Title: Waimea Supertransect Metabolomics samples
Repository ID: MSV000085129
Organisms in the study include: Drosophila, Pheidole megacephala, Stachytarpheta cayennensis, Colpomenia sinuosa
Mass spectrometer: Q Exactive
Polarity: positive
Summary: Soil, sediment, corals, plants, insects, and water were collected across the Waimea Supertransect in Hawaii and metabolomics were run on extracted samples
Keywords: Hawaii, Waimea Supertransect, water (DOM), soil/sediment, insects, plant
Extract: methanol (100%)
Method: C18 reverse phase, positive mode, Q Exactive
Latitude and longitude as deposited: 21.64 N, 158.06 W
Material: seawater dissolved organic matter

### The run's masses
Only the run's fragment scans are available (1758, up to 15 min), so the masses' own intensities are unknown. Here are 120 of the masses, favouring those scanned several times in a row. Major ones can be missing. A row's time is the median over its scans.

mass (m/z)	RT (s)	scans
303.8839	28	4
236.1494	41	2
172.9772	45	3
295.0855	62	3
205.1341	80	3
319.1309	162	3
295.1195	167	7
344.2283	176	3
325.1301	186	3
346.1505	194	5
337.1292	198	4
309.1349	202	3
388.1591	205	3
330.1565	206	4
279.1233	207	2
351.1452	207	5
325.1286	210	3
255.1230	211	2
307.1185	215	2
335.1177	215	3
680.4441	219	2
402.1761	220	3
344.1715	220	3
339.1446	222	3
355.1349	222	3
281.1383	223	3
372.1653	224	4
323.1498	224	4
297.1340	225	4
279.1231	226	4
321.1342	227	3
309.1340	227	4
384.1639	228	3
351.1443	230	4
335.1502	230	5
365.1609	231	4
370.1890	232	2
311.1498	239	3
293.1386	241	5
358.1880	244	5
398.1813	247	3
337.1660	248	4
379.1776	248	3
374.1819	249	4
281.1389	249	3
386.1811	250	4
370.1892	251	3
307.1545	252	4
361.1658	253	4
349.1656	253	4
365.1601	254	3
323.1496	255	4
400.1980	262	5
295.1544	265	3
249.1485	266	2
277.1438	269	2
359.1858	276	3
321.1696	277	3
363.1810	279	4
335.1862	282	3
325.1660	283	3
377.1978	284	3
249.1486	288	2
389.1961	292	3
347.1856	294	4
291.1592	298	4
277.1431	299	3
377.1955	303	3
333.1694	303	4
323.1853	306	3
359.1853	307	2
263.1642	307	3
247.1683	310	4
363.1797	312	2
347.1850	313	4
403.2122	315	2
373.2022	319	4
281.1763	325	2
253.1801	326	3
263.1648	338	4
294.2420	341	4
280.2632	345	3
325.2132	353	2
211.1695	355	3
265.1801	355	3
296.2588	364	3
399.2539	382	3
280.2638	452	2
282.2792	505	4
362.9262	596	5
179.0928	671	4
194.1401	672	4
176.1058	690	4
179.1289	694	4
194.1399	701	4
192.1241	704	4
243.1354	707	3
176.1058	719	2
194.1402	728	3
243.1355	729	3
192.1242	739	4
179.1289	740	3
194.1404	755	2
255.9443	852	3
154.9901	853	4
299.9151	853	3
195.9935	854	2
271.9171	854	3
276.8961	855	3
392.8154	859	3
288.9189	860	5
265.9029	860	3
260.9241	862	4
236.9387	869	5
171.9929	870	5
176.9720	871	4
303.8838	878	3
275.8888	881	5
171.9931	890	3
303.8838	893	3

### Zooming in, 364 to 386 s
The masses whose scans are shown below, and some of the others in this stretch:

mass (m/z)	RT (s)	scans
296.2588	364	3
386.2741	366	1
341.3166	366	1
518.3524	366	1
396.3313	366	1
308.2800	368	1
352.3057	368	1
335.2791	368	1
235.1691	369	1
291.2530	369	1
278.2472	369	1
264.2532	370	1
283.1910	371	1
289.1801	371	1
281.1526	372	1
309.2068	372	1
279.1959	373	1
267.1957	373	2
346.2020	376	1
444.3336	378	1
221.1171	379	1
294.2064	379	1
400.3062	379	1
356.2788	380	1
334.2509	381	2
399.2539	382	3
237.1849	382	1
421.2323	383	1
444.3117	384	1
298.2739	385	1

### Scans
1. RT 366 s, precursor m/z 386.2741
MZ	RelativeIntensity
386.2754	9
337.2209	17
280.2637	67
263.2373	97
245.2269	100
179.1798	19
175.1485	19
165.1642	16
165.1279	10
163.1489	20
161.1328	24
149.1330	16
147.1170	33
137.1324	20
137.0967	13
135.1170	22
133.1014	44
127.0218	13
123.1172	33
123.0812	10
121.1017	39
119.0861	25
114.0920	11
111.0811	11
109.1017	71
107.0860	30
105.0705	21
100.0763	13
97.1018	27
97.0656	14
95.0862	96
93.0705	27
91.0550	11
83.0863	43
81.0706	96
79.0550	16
Fragments with one fitting formula: 165.1642 C12H21+, 163.1489 C12H19+, 161.1328 C12H17+, 149.1330 C11H17+, 147.1170 C11H15+, 137.1324 C10H17+, 137.0967 C9H13O+, 135.1170 C10H15+, 133.1014 C10H13+, 123.1172 C9H15+, 123.0812 C8H11O+, 121.1017 C9H13+, 119.0861 C9H11+, 114.0920 C6H12NO+, 111.0811 C7H11O+, 109.1017 C8H13+, 107.0860 C8H11+, 105.0705 C8H9+, 100.0763 C5H10NO+, 97.1018 C7H13+, 97.0656 C6H9O+, 95.0862 C7H11+, 93.0705 C7H9+, 91.0550 C7H7+, 83.0863 C6H11+, 81.0706 C6H9+, 79.0550 C6H7+. Ranked ion formulas (unconfirmed): C21H40NO3S+, score 0.22.

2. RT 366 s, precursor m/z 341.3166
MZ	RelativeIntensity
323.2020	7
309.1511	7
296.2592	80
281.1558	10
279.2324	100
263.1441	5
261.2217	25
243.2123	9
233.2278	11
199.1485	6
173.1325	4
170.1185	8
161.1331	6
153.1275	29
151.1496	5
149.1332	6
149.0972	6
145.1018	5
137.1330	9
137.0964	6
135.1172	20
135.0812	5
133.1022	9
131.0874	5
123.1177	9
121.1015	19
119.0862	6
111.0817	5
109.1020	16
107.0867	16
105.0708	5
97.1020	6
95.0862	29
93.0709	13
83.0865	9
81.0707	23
C20H41N2O2+; most likely C20H40N2O2 as [M+H]+. No structure assigned. This scan alone may not settle the call. (p = 0.72).
Fragment ions: 296.2592 = C18H34NO2+ loss of C2H7N | 233.2278 = C17H29+ | 173.1325 = C13H17+ | 170.1185 = C9H16NO2+ | 161.1331 = C12H17+ | 153.1275 = C10H17O+ | 151.1496 = C11H19+ | 149.1332 = C11H17+ | 149.0972 = C10H13O+ | 145.1018 = C11H13+ | 137.1330 = C10H17+ | 137.0964 = C9H13O+ | 135.1172 = C10H15+ | 135.0812 = C9H11O+ | 133.1022 = C10H13+ | 123.1177 = C9H15+ | 121.1015 = C9H13+ | 119.0862 = C9H11+ | 111.0817 = C7H11O+ | 109.1020 = C8H13+ | 107.0867 = C8H11+ | 105.0708 = C8H9+ | 97.1020 = C7H13+ | 95.0862 = C7H11+ | 93.0709 = C7H9+ | 83.0865 = C6H11+ | 81.0707 = C6H9+

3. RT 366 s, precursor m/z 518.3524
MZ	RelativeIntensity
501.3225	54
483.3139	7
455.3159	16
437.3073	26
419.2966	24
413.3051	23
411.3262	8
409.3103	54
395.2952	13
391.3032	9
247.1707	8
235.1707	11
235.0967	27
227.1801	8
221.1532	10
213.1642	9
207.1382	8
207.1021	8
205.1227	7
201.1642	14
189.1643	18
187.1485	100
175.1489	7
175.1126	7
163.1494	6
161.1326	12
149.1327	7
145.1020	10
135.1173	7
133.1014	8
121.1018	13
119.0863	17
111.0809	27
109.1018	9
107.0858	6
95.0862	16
Fragments with one fitting formula: 163.1494 C12H19+, 161.1326 C12H17+, 149.1327 C11H17+, 145.1020 C11H13+, 135.1173 C10H15+, 133.1014 C10H13+, 121.1018 C9H13+, 119.0863 C9H11+, 111.0809 C7H11O+, 109.1018 C8H13+, 107.0858 C8H11+, 95.0862 C7H11+.

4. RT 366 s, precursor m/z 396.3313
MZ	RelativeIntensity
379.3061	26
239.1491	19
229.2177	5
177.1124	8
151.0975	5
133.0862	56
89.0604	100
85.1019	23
[M+NH4]+ of C20H42O6; a weak lead is 2-[2-[2-[2-(2-decoxyethoxy)ethoxy]ethoxy]ethoxy]ethanol, CCCCCCCCCCOCCOCCOCCOCCOCCO or something close to it. (p = 0.51).
Fragment ions: 379.3061 = C20H43O6+ loss of NH3 | 239.1491 = C10H23O6+ | 177.1124 = C8H17O4+ | 151.0975 = C6H15O4+ | 133.0862 = C6H13O3+ | 89.0604 = C4H9O2+ | 85.1019 = C6H13+

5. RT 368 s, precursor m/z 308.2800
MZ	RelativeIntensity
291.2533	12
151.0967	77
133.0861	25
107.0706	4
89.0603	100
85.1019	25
[M+NH4]+ of C16H34O4; a weak lead is 2-[2-(2-decoxyethoxy)ethoxy]ethanol, CCCCCCCCCCOCCOCCOCCO or something close to it. (p = 0.56).
Fragment ions: 291.2533 = C16H35O4+ loss of NH3 | 151.0967 = C6H15O4+ | 107.0706 = C4H11O3+ | 85.1019 = C6H13+

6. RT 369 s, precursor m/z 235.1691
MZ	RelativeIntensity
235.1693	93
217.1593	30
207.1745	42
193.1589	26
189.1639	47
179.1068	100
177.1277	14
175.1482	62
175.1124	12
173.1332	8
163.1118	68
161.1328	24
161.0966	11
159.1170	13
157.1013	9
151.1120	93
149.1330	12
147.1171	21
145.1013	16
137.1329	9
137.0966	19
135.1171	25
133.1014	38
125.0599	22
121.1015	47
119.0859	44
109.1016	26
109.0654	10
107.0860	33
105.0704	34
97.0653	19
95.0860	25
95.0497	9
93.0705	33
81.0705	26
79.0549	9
The ion is C15H23O2+. (p = 1.00).
Fragment ions: 235.1693 = C15H23O2+ (precursor) | 217.1593 = C15H21O+ loss of H2O | 207.1745 = C14H23O+ loss of CO | 193.1589 = C13H21O+ loss of C2H2O | 189.1639 = C14H21+ loss of CH2O2 | 179.1068 = C11H15O2+ loss of C4H8 | 177.1277 = C12H17O+ loss of C3H6O | 175.1482 = C13H19+ loss of C2H4O2 | 175.1124 = C12H15O+ loss of C3H8O | 173.1332 = C13H17+ loss of C2H6O2 | 163.1118 = C11H15O+ loss of C4H8O | 161.1328 = C12H17+ loss of C3H6O2 | 161.0966 = C11H13O+ loss of C4H10O | 159.1170 = C12H15+ loss of C3H8O2 | 157.1013 = C12H13+ | 151.1120 = C10H15O+ loss of C5H8O | 149.1330 = C11H17+ loss of C4H6O2 | 147.1171 = C11H15+ loss of C4H8O2 | 145.1013 = C11H13+ loss of C4H10O2 | 137.1329 = C10H17+ loss of C5H6O2 | 137.0966 = C9H13O+ loss of C6H10O | 135.1171 = C10H15+ | 133.1014 = C10H13+ | 125.0599 = C7H9O2+ | 121.1015 = C9H13+ | 119.0859 = C9H11+ | 109.1016 = C8H13+ | 109.0654 = C7H9O+ | 107.0860 = C8H11+ | 105.0704 = C8H9+ | 97.0653 = C6H9O+ | 95.0860 = C7H11+ | 95.0497 = C6H7O+ | 93.0705 = C7H9+ | 81.0705 = C6H9+ | 79.0549 = C6H7+

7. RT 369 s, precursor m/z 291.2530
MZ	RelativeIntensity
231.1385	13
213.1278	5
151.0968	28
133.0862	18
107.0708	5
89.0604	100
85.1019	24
Comes out with scan 5, and together they fit one molecule, C16H34O4, as [M+NH4]+ there and [M+H]+ here. [M+H]+ of C16H34O4; a weak lead is 2-[2-(2-decoxyethoxy)ethoxy]ethanol, CCCCCCCCCCOCCOCCOCCO or something close to it. (p = 0.52).
Fragment ions: 151.0968 = C6H15O4+ | 107.0708 = C4H11O3+ | 85.1019 = C6H13+

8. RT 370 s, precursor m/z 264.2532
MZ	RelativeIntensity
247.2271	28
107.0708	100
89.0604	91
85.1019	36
C14H34NO3+; most likely C14H30O3 as [M+NH4]+. No structure assigned. (p = 0.98). Likely class: Organooxygen compounds.
Possible structures for C14H30O3 [M+NH4]+ (probability): 2-(2-decoxyethoxy)ethanol, CCCCCCCCCCOCCOCCO: 0.30 | 2-[2-(8-methylnonoxy)ethoxy]ethanol, CC(C)CCCCCCCOCCOCCO: 0.07 | other: 0.63
Fragment ions: 247.2271 = C14H31O3+ loss of NH3 | 107.0708 = C4H11O3+ | 85.1019 = C6H13+

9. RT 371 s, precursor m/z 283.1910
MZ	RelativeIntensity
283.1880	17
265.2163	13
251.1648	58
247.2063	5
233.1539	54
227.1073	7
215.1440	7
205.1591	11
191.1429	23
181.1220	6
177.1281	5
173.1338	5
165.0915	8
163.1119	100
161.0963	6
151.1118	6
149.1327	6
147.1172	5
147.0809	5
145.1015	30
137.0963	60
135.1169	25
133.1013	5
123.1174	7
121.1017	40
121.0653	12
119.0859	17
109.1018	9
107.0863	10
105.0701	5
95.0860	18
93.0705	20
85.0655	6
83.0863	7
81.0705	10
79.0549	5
C16H27O4+; most likely C16H26O4 as [M+H]+. No structure assigned. (p = 0.83).
Fragment ions: 251.1648 = C15H23O3+ loss of CH4O | 233.1539 = C15H21O2+ | 215.1440 = C15H19O+ | 205.1591 = C14H21O+ loss of C2H6O3 | 191.1429 = C13H19O+ loss of C3H8O3 | 177.1281 = C12H17O+ | 173.1338 = C13H17+ | 165.0915 = C10H13O2+ | 163.1119 = C11H15O+ | 151.1118 = C10H15O+ | 149.1327 = C11H17+ | 147.1172 = C11H15+ | 147.0809 = C10H11O+ | 145.1015 = C11H13+ | 137.0963 = C9H13O+ | 135.1169 = C10H15+ | 133.1013 = C10H13+ | 123.1174 = C9H15+ | 121.1017 = C9H13+ | 121.0653 = C8H9O+ | 119.0859 = C9H11+ | 109.1018 = C8H13+ | 107.0863 = C8H11+ | 105.0701 = C8H9+ | 95.0860 = C7H11+ | 93.0705 = C7H9+ | 85.0655 = C5H9O+ | 83.0863 = C6H11+ | 81.0705 = C6H9+ | 79.0549 = C6H7+

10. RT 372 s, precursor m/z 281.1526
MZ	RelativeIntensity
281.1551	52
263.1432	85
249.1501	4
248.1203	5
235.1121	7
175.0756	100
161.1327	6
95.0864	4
C19H21O2+; most likely C19H20O2 as [M+H]+. No structure assigned. (p = 0.81).
Fragment ions: 281.1551 = C19H21O2+ (precursor) | 263.1432 = C19H19O+ loss of H2O | 235.1121 = C17H15O+ loss of C2H6O | 175.0756 = C11H11O2+ | 161.1327 = C12H17+ | 95.0864 = C7H11+

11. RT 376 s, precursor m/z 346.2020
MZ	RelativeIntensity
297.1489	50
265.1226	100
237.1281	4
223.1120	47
C20H28NO4+; most likely C20H24O4 as [M+NH4]+. No structure assigned. (p = 0.90).
Fragment ions: 297.1489 = C19H21O3+ | 265.1226 = C18H17O2+ | 237.1281 = C17H17O+

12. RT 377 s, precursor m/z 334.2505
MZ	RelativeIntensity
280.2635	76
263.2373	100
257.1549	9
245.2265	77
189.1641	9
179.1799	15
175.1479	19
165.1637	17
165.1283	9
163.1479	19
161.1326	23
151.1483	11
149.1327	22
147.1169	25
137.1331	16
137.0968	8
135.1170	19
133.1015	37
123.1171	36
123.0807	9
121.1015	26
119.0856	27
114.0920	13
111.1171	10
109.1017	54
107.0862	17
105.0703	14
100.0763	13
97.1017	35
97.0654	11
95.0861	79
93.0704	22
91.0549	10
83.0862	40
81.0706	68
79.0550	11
Fragments with one fitting formula: 165.1637 C12H21+, 165.1283 C11H17O+, 161.1326 C12H17+, 151.1483 C11H19+, 149.1327 C11H17+, 147.1169 C11H15+, 137.1331 C10H17+, 137.0968 C9H13O+, 135.1170 C10H15+, 133.1015 C10H13+, 123.1171 C9H15+, 121.1015 C9H13+, 119.0856 C9H11+, 114.0920 C6H12NO+, 111.1171 C8H15+, 109.1017 C8H13+, 107.0862 C8H11+, 105.0703 C8H9+, 100.0763 C5H10NO+, 97.1017 C7H13+, 97.0654 C6H9O+, 95.0861 C7H11+, 93.0704 C7H9+, 91.0549 C7H7+, 83.0862 C6H11+, 81.0706 C6H9+, 79.0550 C6H7+.

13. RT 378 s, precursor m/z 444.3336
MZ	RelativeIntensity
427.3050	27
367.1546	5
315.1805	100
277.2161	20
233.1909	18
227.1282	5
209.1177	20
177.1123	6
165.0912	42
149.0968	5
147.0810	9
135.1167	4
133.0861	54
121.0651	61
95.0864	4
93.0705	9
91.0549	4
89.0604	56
[M+NH4]+ of C24H42O6, probably CC(C)(C)CC(C)(C)c1ccc(OCCOCCOCCOCCOCCO)cc1. (p = 0.76). Likely class: Benzene and substituted derivatives.
Possible structures for C24H42O6 [M+NH4]+ (probability): CC(C)(C)CC(C)(C)c1ccc(OCCOCCOCCOCCOCCO)cc1: 0.76 | other: 0.24
Fragment ions: 315.1805 = C16H27O6+ | 233.1909 = C16H25O+ | 227.1282 = C12H19O4+ | 209.1177 = C12H17O3+ | 165.0912 = C10H13O2+ | 149.0968 = C10H13O+ | 147.0810 = C10H11O+ | 135.1167 = C10H15+ | 121.0651 = C8H9O+ | 95.0864 = C7H11+ | 93.0705 = C7H9+ | 91.0549 = C7H7+

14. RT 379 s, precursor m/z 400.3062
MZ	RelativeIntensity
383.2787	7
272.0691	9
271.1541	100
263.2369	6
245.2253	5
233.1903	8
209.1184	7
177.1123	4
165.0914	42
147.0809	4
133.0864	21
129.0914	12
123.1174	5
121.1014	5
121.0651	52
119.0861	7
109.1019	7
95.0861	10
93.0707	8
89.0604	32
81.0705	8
The ion is C22H42NO5+. (p = 1.00). Likely class: Benzene and substituted derivatives.
Fragment ions: 271.1541 = C14H23O5+ | 263.2369 = C18H31O+ | 209.1184 = C12H17O3+ | 165.0914 = C10H13O2+ | 147.0809 = C10H11O+ | 129.0914 = C7H13O2+ | 123.1174 = C9H15+ | 121.1014 = C9H13+ | 121.0651 = C8H9O+ | 119.0861 = C9H11+ | 109.1019 = C8H13+ | 95.0861 = C7H11+ | 93.0707 = C7H9+ | 81.0705 = C6H9+

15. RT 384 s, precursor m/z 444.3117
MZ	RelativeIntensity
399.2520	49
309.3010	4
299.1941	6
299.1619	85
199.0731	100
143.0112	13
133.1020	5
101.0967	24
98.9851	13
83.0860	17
C20H47NO7P+; most likely C20H43O7P as [M+NH4]+. No structure assigned. (p = 0.83).
Possible structures for C20H43O7P [M+NH4]+ (probability): CCCCCCOCCOP(=O)(OCCOCCCC)OCCOCCCC (in silico): 0.10 | other: 0.90
Fragment ions: 399.2520 = C18H40O7P+ loss of C2H7N | 299.1619 = C12H28O6P+ | 199.0731 = C6H16O5P+ | 143.0112 = C2H8O5P+ | 133.1020 = C10H13+ | 101.0967 = C6H13O+ | 98.9851 = H4O4P+ | 83.0860 = C6H11+

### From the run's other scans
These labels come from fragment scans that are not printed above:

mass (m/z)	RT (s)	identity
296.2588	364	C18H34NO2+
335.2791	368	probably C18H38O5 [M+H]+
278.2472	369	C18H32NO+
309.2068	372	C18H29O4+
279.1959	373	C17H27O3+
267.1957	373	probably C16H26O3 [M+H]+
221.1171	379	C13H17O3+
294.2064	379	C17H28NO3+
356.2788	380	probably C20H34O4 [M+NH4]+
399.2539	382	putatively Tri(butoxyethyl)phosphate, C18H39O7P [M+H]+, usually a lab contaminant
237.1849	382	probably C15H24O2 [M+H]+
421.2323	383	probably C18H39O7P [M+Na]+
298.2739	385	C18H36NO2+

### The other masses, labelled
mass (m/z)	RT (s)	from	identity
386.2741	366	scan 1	unknown
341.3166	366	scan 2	probably C20H40N2O2 [M+H]+
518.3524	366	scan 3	unknown
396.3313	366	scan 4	tentatively 2-[2-[2-[2-(2-decoxyethoxy)ethoxy]ethoxy]ethoxy]ethanol or an isomer, C20H42O6 [M+NH4]+, usually a lab contaminant
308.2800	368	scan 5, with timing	probably [M+NH4]+ of the molecule that gives 291.2530 (tentatively 2-[2-(2-decoxyethoxy)ethoxy]ethanol or an isomer), usually a lab contaminant
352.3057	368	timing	probably [M+NH4]+ of the molecule that gives 335.2791 (C18H38O5)
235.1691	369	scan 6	C15H23O2+
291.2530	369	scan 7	tentatively 2-[2-(2-decoxyethoxy)ethoxy]ethanol or an isomer, C16H34O4 [M+H]+, usually a lab contaminant
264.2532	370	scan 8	probably C14H30O3 [M+NH4]+
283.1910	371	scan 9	probably C16H26O4 [M+H]+
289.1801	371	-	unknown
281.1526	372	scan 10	probably C19H20O2 [M+H]+
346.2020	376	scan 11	probably C20H24O4 [M+NH4]+
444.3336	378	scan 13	likely CC(C)(C)CC(C)(C)c1ccc(OCCOCCOCCOCCOCCO)cc1, C24H42O6 [M+NH4]+, usually a lab contaminant
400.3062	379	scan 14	C22H42NO5+
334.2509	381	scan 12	unknown
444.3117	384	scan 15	probably C20H43O7P [M+NH4]+

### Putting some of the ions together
- At 368 s, 2 masses probably come from one molecule, C18H38O5: 335.2791 [M+H]+ and 352.3057 [M+NH4]+.
- At 369 s, 2 masses probably come from one molecule, tentatively 2-[2-(2-decoxyethoxy)ethoxy]ethanol or an isomer (C16H34O4), usually a lab contaminant: 291.2530 [M+H]+ and 308.2800 [M+NH4]+.